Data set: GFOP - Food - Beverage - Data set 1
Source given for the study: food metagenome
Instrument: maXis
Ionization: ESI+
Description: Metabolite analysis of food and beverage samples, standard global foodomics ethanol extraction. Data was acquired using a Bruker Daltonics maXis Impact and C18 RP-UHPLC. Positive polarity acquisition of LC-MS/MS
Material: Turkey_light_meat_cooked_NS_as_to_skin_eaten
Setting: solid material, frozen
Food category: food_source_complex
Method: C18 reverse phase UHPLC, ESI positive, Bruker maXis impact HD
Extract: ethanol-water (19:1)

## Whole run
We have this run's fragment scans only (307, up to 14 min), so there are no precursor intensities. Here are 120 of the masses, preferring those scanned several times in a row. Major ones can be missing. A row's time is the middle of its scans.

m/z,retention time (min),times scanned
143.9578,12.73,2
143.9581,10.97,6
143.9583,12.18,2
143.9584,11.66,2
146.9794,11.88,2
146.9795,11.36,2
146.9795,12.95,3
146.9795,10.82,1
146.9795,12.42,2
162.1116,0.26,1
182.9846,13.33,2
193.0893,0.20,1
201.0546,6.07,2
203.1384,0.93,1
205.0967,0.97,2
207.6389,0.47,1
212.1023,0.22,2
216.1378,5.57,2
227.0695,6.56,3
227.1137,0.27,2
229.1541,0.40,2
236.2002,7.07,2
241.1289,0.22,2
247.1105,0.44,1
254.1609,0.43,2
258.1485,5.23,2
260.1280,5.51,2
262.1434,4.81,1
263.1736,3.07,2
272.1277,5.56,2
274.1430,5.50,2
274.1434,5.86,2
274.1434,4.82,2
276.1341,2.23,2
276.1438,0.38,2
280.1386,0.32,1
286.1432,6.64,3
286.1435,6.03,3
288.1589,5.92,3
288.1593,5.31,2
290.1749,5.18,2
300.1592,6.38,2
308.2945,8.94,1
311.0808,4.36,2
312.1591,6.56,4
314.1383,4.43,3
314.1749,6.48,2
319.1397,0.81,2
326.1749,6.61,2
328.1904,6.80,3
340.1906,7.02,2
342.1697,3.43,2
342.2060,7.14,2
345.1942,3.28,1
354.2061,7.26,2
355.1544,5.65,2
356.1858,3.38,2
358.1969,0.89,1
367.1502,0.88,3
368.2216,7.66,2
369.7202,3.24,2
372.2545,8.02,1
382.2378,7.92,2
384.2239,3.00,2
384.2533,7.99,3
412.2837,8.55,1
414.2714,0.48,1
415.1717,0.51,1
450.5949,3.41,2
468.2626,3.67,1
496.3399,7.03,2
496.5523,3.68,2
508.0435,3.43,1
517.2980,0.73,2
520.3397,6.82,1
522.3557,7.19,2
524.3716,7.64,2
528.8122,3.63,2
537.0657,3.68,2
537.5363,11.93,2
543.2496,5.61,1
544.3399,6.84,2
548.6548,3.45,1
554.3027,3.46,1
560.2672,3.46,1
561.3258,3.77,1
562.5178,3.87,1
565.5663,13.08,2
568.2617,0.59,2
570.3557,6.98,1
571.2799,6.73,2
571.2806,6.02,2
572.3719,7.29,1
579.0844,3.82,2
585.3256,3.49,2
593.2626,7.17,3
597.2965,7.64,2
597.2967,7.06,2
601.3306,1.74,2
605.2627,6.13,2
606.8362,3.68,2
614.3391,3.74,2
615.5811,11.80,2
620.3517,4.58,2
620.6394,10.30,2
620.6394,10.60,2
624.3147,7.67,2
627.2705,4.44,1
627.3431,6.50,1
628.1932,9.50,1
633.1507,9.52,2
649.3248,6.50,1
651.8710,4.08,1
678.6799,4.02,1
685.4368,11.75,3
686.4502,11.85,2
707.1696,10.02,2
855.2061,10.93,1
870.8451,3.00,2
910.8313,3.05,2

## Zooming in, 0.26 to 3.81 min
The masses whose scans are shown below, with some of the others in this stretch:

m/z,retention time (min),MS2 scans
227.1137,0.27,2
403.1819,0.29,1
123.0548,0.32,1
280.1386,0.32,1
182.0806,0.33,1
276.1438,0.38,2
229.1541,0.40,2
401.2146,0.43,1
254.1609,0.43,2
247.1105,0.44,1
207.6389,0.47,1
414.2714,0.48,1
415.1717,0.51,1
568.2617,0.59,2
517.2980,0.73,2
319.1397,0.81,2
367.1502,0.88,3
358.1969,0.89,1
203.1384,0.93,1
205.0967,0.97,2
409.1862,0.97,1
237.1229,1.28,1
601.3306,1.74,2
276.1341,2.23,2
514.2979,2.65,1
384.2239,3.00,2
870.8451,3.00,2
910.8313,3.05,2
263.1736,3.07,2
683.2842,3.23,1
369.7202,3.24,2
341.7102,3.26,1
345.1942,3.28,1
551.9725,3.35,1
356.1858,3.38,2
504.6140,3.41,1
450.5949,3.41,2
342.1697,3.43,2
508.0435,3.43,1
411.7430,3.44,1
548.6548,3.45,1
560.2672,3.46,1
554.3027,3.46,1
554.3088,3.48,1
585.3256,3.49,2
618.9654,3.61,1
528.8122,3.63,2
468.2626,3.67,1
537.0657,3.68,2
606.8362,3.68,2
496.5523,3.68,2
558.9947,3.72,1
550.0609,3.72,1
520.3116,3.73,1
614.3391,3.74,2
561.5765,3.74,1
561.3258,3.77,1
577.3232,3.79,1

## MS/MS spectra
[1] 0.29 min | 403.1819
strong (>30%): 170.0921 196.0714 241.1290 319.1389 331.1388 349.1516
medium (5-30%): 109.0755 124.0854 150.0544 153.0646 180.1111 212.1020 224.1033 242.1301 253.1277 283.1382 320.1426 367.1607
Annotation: C16H27N4O8+; most likely C16H26N4O8 as [M+H]+. No structure assigned. Confidence 0.98.
Peak formulas, by exact mass: 109.0755 C6H9N2+; 124.0854 C6H10N3+; 150.0544 C8H8NO2+; 153.0646 C7H9N2O2+; 170.0921 C7H12N3O2+; 196.0714 C8H10N3O3+; 212.1020 C9H14N3O3+; 241.1290 C10H17N4O3+; 367.1607 C16H23N4O6+
Possible structures for C16H26N4O8 [M+H]+ (probability): Cn1cncc1CC(NC(=O)CCNCC(=O)C(O)C(O)C(O)CO)C(=O)O (in silico) 23%; none of these 77%

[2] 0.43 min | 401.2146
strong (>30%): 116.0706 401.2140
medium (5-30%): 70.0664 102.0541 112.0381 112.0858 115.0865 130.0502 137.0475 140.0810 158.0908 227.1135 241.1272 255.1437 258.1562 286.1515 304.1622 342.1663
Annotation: C16H29N6O6+; most likely C16H28N6O6 as [M+H]+. No structure assigned. Confidence 0.95. Class: Polypeptides.
Peak formulas, by exact mass: 102.0541 C4H8NO2+; 112.0381 C5H6NO2+; 112.0858 C5H10N3+; 115.0865 C5H11N2O+; 116.0706 C5H10NO2+; 130.0502 C5H8NO3+; 137.0475 C7H7NO2+•; 140.0810 C6H10N3O+; 158.0908 C6H12N3O2+; 227.1135 C9H15N4O3+; 241.1272 C10H17N4O3+; 255.1437 C11H19N4O3+; 342.1663 C15H24N3O6+; 401.2140 C16H29N6O6+ precursor

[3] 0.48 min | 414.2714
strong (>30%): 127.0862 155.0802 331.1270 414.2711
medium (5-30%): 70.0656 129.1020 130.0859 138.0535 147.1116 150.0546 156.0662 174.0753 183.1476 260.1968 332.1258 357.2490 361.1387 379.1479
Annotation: C19H36N5O5+; most likely C19H35N5O5 as [M+H]+. No structure assigned. Confidence 0.94. Class: Polypeptides.
Peak formulas, by exact mass: 70.0656 C4H8N+; 127.0862 C6H11N2O+; 129.1020 C6H13N2O+; 130.0859 C6H12NO2+; 138.0535 C7H8NO2+; 147.1116 C6H15N2O2+; 150.0546 C8H8NO2+; 155.0802 C7H11N2O2+; 174.0753 C7H12NO4+; 183.1476 C10H19N2O+; 260.1968 C12H26N3O3+; 357.2490 C17H33N4O4+; 414.2711 C19H36N5O5+ precursor
Possible structures for C19H35N5O5 [M+H]+ (probability): CC(C)CC(NC(=O)C1CCCN1C(=O)CN)C(=O)NC(CCCCN)C(=O)O (in silico) 17%; CCC(C)C(NC(=O)C1CCCN1C(=O)CN)C(=O)NC(CCCCN)C(=O)O (in silico) 6%; none of these 77%

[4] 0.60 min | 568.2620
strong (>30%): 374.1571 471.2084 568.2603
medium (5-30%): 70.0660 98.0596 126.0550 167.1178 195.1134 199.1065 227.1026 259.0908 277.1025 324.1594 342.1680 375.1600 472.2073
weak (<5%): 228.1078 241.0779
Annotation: C25H38N5O10+; most likely C25H37N5O10 as [M+H]+. No structure assigned. Confidence 0.98. Class: Polypeptides.
Peak formulas, by exact mass: 98.0596 C5H8NO+; 126.0550 C6H8NO2+; 167.1178 C9H15N2O+; 199.1065 C9H15N2O3+; 227.1026 C10H15N2O4+; 241.0779 C5H13N4O7+; 259.0908 C10H15N2O6+; 277.1025 C10H17N2O7+; 324.1594 C20H22NO3+; 342.1680 C20H24NO4+; 374.1571 C20H24NO6+; 471.2084 C20H31N4O9+; 472.2073 C24H30N3O7+; 568.2603 C25H38N5O10+ precursor
Possible structures for C25H37N5O10 [M+H]+ (probability): O=C(O)CCC(NC(=O)C(CCC(=O)O)NC(=O)C1CCCN1C(=O)C1CCCN1C(=O)C1CCCN1)C(=O)O (in silico) 21%; none of these 79%

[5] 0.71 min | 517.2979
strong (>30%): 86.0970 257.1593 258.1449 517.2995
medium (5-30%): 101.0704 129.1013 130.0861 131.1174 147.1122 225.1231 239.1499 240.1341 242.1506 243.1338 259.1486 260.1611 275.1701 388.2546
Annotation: C22H41N6O8+; most likely C22H40N6O8 as [M+H]+. No structure assigned. Confidence 0.99.
Peak formulas, by exact mass: 86.0970 C5H12N+; 101.0704 C4H9N2O+; 129.1013 C6H13N2O+; 130.0861 C6H12NO2+; 131.1174 C6H15N2O+; 147.1122 C6H15N2O2+; 225.1231 C11H17N2O3+; 239.1499 C11H19N4O2+; 240.1341 C11H18N3O3+; 257.1593 C11H21N4O3+; 275.1701 C11H23N4O4+; 388.2546 C17H34N5O5+; 517.2995 C22H41N6O8+ precursor

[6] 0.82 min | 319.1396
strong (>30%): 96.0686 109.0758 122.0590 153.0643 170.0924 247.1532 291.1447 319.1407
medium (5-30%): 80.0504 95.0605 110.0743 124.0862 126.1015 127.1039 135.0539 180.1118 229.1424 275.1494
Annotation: C15H19N4O4+; most likely C15H18N4O4 as [M+H]+. No structure assigned. Confidence 0.92. Class: Carboxylic acids and derivatives.
Peak formulas, by exact mass: 95.0605 C5H7N2+; 109.0758 C6H9N2+; 122.0590 C7H8NO+; 124.0862 C6H10N3+; 126.1015 C6H12N3+; 135.0539 C7H7N2O+; 153.0643 C7H9N2O2+; 170.0924 C7H12N3O2+; 180.1118 C9H14N3O+; 229.1424 C13H17N4+; 247.1532 C13H19N4O+; 275.1494 C14H19N4O2+; 291.1447 C14H19N4O3+; 319.1407 C15H19N4O4+ precursor
Possible structures for C15H18N4O4 [M+H]+ (probability): Cn1cncc1CC(NC(=O)CCn1cccc1C=O)C(=O)O (in silico) 23%; none of these 77%

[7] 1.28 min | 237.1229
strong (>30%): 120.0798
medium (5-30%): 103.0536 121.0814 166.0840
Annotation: C12H17N2O3+; most likely C12H16N2O3 as [M+H]+. No structure assigned. Confidence 0.98. Class: Carboxylic acids and derivatives.
Peak formulas, by exact mass: 103.0536 C8H7+; 120.0798 C8H10N+
Possible structures for C12H16N2O3 [M+H]+ (probability): 2-(ethylcarbamoylamino)-3-phenylpropanoic acid, CCNC(=O)NC(Cc1ccccc1)C(=O)O 14%; Ala-phe, CC(N)C(=O)NC(Cc1ccccc1)C(=O)O 11%; beta-Ala-Phe, NCCC(=O)NC(Cc1ccccc1)C(=O)O 5%; none of these 70%

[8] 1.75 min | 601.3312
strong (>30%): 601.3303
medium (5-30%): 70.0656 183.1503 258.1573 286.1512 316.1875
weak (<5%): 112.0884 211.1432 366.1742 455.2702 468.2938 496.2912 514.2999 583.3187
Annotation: C25H45N8O9+; most likely C25H44N8O9 as [M+H]+. No structure assigned. Confidence 0.97. Class: Polypeptides.
Peak formulas, by exact mass: 70.0656 C4H8N+; 211.1432 C11H19N2O2+; 455.2702 C19H35N8O5+; 583.3187 C25H43N8O8+; 601.3303 C25H45N8O9+ precursor

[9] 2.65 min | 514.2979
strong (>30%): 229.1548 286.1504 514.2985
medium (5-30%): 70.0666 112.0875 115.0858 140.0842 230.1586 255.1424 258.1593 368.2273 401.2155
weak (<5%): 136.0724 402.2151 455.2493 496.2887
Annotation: C22H40N7O7+; most likely C22H39N7O7 as [M+H]+. No structure assigned. Confidence 0.99.
Peak formulas, by exact mass: 115.0858 C5H11N2O+; 229.1548 C11H21N2O3+; 255.1424 C10H23O7+; 258.1593 C15H20N3O+; 286.1504 C11H20N5O4+; 368.2273 C17H30N5O4+; 401.2155 C21H29N4O4+; 455.2493 C21H35N4O7+; 496.2887 C22H38N7O6+; 514.2985 C22H40N7O7+ precursor

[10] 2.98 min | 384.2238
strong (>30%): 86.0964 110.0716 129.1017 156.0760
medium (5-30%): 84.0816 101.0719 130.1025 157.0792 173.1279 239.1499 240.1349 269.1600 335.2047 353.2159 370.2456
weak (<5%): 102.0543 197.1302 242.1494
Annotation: C17H30N5O5+; most likely C17H29N5O5 as [M+H]+. No structure assigned. Confidence 0.84.
Peak formulas, by exact mass: 86.0964 C5H12N+; 102.0543 C4H8NO2+; 110.0716 C5H8N3+; 129.1017 C6H13N2O+; 156.0760 C6H10N3O2+; 173.1279 C8H17N2O2+; 239.1499 C11H19N4O2+; 242.1494 C11H20N3O3+; 269.1600 C12H21N4O3+
Possible structures for C17H29N5O5 [M+H]+ (probability): CC(C)CC(NC(=O)C(N)C(C)CO)C(=O)NC(Cc1cnc[nH]1)C(=O)O (in silico) 14%; CCC(C)C(NC(=O)C(N)C(C)CO)C(=O)NC(Cc1cnc[nH]1)C(=O)O (in silico) 4%; none of these 82%

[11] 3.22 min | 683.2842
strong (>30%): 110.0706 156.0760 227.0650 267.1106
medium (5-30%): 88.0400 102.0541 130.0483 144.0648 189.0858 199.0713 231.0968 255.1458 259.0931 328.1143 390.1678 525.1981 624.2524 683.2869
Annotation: Fragments with one fitting formula: 144.0648 C6H10NO3+, 102.0541 C4H8NO2+.

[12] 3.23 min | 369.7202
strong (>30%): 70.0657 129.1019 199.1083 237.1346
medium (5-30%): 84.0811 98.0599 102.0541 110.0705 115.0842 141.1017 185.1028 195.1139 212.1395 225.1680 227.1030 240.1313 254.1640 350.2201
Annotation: Fragments with one fitting formula: 110.0705 C5H8N3+, 102.0541 C4H8NO2+, 98.0599 C5H8NO+, 84.0811 C5H10N+, 70.0657 C4H8N+.

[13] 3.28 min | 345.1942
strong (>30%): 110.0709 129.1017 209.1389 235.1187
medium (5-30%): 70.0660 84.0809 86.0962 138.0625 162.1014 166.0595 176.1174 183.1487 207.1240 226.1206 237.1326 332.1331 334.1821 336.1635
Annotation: Fragments with one fitting formula: 86.0962 C5H12N+, 84.0809 C5H10N+.

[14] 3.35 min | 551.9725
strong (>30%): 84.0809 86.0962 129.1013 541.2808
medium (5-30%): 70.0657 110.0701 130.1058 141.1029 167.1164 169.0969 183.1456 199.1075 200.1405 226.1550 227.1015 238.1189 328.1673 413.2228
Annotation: Fragments with one fitting formula: 110.0701 C5H8N3+, 86.0962 C5H12N+, 84.0809 C5H10N+, 70.0657 C4H8N+.

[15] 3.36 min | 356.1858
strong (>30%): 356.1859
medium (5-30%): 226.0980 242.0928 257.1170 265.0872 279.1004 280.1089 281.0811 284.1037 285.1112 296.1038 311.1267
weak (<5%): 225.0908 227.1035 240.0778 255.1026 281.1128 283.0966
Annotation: The ion is C21H26NO4+. Confidence 1.00.
Peak formulas, by exact mass: 225.0908 C15H13O2+; 226.0980 C15H14O2+•; 240.0778 C15H12O3+•; 242.0928 C15H14O3+•; 255.1026 C19H13N+•; 257.1170 C16H17O3+; 279.1004 C18H15O3+; 280.1089 C18H16O3+•; 283.0966 C17H15O4+; 284.1037 C17H16O4+•; 285.1112 C17H17O4+; 296.1038 C18H16O4+•; 311.1267 C19H19O4+; 356.1859 C21H26NO4+ precursor

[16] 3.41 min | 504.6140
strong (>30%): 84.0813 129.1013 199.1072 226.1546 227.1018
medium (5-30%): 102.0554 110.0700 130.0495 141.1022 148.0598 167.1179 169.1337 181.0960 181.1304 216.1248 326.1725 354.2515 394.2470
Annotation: Fragments with one fitting formula: 169.1337 C9H17N2O+, 167.1179 C9H15N2O+, 141.1022 C7H13N2O+, 130.0495 C5H8NO3+, 110.0700 C5H8N3+, 102.0554 C4H8NO2+, 84.0813 C5H10N+.

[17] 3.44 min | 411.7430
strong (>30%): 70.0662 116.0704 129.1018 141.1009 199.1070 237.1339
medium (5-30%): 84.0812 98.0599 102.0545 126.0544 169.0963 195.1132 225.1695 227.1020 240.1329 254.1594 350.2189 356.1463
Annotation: Fragments with one fitting formula: 116.0704 C5H10NO2+, 102.0545 C4H8NO2+, 98.0599 C5H8NO+, 84.0812 C5H10N+.

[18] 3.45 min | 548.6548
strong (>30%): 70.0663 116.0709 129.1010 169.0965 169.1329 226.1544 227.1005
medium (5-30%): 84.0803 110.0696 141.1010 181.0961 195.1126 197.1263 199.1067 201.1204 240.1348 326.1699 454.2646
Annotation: Fragments with one fitting formula: 116.0709 C5H10NO2+, 84.0803 C5H10N+.

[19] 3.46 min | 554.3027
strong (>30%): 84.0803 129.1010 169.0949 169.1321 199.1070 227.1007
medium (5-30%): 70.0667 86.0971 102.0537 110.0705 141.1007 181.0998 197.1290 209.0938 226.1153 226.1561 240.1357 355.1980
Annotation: Fragments with one fitting formula: 110.0705 C5H8N3+, 102.0537 C4H8NO2+, 84.0803 C5H10N+.

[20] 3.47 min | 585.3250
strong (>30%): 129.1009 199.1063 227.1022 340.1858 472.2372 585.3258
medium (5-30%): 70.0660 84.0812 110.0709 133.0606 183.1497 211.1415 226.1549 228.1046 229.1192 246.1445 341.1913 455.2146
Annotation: C26H45N6O9+; most likely C26H44N6O9 as [M+H]+. No structure assigned. Confidence 0.92.
Peak formulas, by exact mass: 84.0812 C5H10N+; 110.0709 C5H8N3+; 129.1009 C6H13N2O+; 133.0606 C4H9N2O3+; 199.1063 C9H15N2O3+; 211.1415 C9H17N5O+•; 226.1549 C11H20N3O2+; 229.1192 C11H13N6+; 246.1445 C10H20N3O4+; 340.1858 C16H26N3O5+; 472.2372 C20H34N5O8+; 585.3258 C26H45N6O9+ precursor

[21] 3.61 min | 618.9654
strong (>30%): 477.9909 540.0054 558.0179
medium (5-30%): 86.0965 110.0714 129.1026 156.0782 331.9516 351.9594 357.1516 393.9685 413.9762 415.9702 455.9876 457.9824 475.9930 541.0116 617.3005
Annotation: Fragments with one fitting formula: 129.1026 C6H13N2O+, 86.0965 C5H12N+.

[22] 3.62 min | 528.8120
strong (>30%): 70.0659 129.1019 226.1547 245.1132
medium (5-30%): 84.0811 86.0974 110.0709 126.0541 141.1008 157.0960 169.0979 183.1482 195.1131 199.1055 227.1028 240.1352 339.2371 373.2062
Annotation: Fragments with one fitting formula: 84.0811 C5H10N+.

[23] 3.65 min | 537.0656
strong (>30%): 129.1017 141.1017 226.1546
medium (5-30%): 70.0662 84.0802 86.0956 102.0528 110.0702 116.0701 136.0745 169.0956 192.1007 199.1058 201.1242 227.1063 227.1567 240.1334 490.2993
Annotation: Fragments with one fitting formula: 116.0701 C5H10NO2+, 110.0702 C5H8N3+, 86.0956 C5H12N+, 84.0802 C5H10N+.

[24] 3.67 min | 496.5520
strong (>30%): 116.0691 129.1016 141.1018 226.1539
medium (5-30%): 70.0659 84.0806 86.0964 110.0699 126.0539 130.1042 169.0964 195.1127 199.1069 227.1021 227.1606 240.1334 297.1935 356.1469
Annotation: Fragments with one fitting formula: 116.0691 C5H10NO2+, 86.0964 C5H12N+, 84.0806 C5H10N+.

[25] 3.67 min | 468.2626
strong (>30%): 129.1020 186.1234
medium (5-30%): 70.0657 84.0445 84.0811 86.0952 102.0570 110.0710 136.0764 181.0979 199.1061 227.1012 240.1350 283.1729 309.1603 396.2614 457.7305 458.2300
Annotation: Fragments with one fitting formula: 129.1020 C6H13N2O+, 86.0952 C5H12N+, 84.0811 C5H10N+, 84.0445 C4H6NO+, 70.0657 C4H8N+.

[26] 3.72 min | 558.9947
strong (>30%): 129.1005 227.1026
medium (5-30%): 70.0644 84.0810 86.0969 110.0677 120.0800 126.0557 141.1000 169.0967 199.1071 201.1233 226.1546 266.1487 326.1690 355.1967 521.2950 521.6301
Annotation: Fragments with one fitting formula: 120.0800 C8H10N+, 86.0969 C5H12N+, 84.0810 C5H10N+, 70.0644 C4H8N+.

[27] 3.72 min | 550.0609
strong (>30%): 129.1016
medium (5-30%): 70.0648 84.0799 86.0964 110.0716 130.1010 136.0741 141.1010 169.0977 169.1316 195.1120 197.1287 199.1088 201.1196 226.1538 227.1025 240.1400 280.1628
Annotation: Fragments with one fitting formula: 86.0964 C5H12N+, 84.0799 C5H10N+, 70.0648 C4H8N+.

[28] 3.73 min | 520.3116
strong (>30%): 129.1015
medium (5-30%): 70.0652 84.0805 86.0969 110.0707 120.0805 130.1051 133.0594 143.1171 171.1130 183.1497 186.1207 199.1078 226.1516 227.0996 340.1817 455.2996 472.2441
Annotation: Fragments with one fitting formula: 120.0805 C8H10N+, 86.0969 C5H12N+, 84.0805 C5H10N+, 70.0652 C4H8N+.

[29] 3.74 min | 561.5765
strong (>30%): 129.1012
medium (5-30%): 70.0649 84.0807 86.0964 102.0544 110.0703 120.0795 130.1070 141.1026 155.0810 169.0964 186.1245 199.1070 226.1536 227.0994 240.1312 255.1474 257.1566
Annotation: Fragments with one fitting formula: 141.1026 C7H13N2O+, 120.0795 C8H10N+, 110.0703 C5H8N3+, 102.0544 C4H8NO2+, 86.0964 C5H12N+, 84.0807 C5H10N+, 70.0649 C4H8N+.

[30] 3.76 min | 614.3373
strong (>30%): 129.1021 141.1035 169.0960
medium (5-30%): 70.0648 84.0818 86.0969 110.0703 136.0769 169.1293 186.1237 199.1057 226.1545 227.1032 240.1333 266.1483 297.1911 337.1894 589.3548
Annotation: Fragments with one fitting formula: 129.1021 C6H13N2O+, 110.0703 C5H8N3+, 86.0969 C5H12N+, 70.0648 C4H8N+.

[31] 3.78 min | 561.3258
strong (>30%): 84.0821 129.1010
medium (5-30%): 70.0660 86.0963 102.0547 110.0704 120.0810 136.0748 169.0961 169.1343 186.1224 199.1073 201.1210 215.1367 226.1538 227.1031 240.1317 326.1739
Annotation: Fragments with one fitting formula: 120.0810 C8H10N+, 110.0704 C5H8N3+, 102.0547 C4H8NO2+, 86.0963 C5H12N+.

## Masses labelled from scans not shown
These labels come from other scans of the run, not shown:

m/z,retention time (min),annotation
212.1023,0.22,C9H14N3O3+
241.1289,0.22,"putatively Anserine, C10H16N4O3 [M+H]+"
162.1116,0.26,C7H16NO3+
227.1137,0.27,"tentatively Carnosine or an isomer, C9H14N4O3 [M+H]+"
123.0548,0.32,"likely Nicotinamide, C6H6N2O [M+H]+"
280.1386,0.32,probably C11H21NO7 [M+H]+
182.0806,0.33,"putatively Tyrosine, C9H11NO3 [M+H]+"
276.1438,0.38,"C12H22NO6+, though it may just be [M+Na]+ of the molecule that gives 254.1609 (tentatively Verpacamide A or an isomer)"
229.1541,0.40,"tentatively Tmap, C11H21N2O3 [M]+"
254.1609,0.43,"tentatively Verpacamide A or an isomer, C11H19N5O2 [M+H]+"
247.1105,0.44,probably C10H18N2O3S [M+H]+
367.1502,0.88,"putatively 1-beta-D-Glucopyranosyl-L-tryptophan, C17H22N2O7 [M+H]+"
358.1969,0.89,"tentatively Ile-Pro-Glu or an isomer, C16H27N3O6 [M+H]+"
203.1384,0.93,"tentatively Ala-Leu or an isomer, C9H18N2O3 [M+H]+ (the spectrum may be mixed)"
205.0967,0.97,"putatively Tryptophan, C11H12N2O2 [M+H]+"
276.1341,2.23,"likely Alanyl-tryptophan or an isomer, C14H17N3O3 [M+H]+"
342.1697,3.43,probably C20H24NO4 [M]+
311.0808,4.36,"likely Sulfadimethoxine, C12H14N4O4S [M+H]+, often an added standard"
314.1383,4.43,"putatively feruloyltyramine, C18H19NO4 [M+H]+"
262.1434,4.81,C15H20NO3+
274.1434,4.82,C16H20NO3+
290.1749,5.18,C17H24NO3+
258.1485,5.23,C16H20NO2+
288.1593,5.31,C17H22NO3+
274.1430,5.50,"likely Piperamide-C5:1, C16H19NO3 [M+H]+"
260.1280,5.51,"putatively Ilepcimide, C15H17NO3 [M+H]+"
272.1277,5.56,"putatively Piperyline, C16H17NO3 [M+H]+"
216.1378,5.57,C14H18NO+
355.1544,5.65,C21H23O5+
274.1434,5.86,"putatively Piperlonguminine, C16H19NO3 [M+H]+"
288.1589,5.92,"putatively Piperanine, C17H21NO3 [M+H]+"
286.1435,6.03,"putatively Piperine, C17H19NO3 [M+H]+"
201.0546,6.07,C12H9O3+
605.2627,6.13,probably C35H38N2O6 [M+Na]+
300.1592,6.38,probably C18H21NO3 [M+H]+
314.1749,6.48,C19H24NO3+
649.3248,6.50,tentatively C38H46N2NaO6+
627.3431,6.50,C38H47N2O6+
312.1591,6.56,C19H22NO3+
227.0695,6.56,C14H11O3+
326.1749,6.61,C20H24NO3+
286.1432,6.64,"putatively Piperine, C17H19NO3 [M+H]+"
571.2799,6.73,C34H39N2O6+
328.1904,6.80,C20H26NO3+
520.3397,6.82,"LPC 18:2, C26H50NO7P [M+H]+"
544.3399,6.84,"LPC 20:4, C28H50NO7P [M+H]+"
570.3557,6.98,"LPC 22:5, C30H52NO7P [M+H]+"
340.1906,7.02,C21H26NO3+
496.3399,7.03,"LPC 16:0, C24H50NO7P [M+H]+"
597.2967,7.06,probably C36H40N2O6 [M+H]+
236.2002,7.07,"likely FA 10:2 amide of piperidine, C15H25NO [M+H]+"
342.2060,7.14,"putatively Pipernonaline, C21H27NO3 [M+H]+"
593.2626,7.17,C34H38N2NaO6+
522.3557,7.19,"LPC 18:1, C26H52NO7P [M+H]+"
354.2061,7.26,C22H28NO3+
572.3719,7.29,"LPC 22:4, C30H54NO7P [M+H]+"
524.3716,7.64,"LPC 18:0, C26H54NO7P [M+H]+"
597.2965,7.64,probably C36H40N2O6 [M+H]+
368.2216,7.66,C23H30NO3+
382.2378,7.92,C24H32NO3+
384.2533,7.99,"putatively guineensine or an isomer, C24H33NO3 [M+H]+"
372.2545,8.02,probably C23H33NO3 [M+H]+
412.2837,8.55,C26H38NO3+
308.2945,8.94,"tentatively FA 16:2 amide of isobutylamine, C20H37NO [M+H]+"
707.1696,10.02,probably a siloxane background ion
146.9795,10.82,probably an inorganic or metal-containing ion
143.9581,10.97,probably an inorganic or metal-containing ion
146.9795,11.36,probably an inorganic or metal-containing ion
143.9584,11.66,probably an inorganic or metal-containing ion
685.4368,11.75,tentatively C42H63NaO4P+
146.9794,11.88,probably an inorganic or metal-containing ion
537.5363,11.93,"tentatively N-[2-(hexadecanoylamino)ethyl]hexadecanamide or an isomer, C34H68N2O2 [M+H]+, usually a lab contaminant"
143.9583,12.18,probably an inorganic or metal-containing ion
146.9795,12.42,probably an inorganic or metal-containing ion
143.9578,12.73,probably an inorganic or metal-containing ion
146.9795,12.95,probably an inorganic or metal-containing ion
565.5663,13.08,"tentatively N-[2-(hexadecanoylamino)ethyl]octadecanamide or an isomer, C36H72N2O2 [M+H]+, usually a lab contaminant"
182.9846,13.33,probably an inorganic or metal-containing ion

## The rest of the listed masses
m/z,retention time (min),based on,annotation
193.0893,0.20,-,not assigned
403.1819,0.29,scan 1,probably C16H26N4O8 [M+H]+
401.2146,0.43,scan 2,probably C16H28N6O6 [M+H]+
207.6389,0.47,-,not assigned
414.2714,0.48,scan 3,probably C19H35N5O5 [M+H]+
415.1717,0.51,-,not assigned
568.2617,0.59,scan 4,probably C25H37N5O10 [M+H]+
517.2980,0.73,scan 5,probably C22H40N6O8 [M+H]+
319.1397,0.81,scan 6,probably C15H18N4O4 [M+H]+
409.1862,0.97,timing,probably [2M+H]+ of the molecule that gives 205.0967 (putatively Tryptophan)
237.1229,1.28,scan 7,probably C12H16N2O3 [M+H]+
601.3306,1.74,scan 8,probably C25H44N8O9 [M+H]+
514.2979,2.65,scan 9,probably C22H39N7O7 [M+H]+
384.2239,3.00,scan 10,probably C17H29N5O5 [M+H]+
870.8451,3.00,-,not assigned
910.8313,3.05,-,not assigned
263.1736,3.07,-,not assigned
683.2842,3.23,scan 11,not assigned
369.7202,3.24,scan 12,not assigned
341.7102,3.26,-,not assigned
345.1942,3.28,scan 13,not assigned
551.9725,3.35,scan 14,not assigned
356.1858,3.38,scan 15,C21H26NO4+
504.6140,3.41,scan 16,not assigned
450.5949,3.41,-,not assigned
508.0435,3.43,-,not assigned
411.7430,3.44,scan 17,not assigned
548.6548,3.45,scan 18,not assigned
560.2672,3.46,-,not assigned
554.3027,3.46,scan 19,not assigned
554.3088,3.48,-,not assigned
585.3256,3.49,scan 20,probably C26H44N6O9 [M+H]+
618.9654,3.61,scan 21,not assigned
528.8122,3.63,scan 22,not assigned
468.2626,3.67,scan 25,not assigned
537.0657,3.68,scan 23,not assigned
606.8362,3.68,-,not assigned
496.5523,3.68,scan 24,not assigned
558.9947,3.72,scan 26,not assigned
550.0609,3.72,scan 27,not assigned
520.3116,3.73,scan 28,not assigned
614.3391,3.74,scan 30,not assigned
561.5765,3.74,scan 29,not assigned
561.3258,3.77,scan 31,not assigned
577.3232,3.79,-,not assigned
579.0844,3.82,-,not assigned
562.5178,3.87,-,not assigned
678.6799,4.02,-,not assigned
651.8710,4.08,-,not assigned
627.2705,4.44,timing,probably [2M+H]+ of the molecule that gives 314.1383 (putatively feruloyltyramine)
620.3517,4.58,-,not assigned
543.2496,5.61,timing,probably [2M+H]+ of the molecule that gives 272.1277 (putatively Piperyline)
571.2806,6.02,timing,probably [2M+H]+ of the molecule that gives 286.1435 (putatively Piperine)
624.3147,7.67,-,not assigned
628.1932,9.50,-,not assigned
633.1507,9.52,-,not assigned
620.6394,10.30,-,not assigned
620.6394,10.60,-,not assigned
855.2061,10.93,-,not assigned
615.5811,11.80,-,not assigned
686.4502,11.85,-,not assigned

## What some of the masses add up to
- At 0.97 min, 2 masses probably come from one molecule, putatively Tryptophan (C11H12N2O2): 205.0967 [M+H]+ and 409.1862 [2M+H]+.
- At 4.43 min, 2 masses probably come from one molecule, putatively feruloyltyramine (C18H19NO4): 314.1383 [M+H]+ and 627.2705 [2M+H]+.
- At 5.56 min, 2 masses probably come from one molecule, putatively Piperyline (C16H17NO3): 272.1277 [M+H]+ and 543.2496 [2M+H]+.
- At 6.03 min, 2 masses probably come from one molecule, putatively Piperine (C17H19NO3): 286.1435 [M+H]+ and 571.2806 [2M+H]+.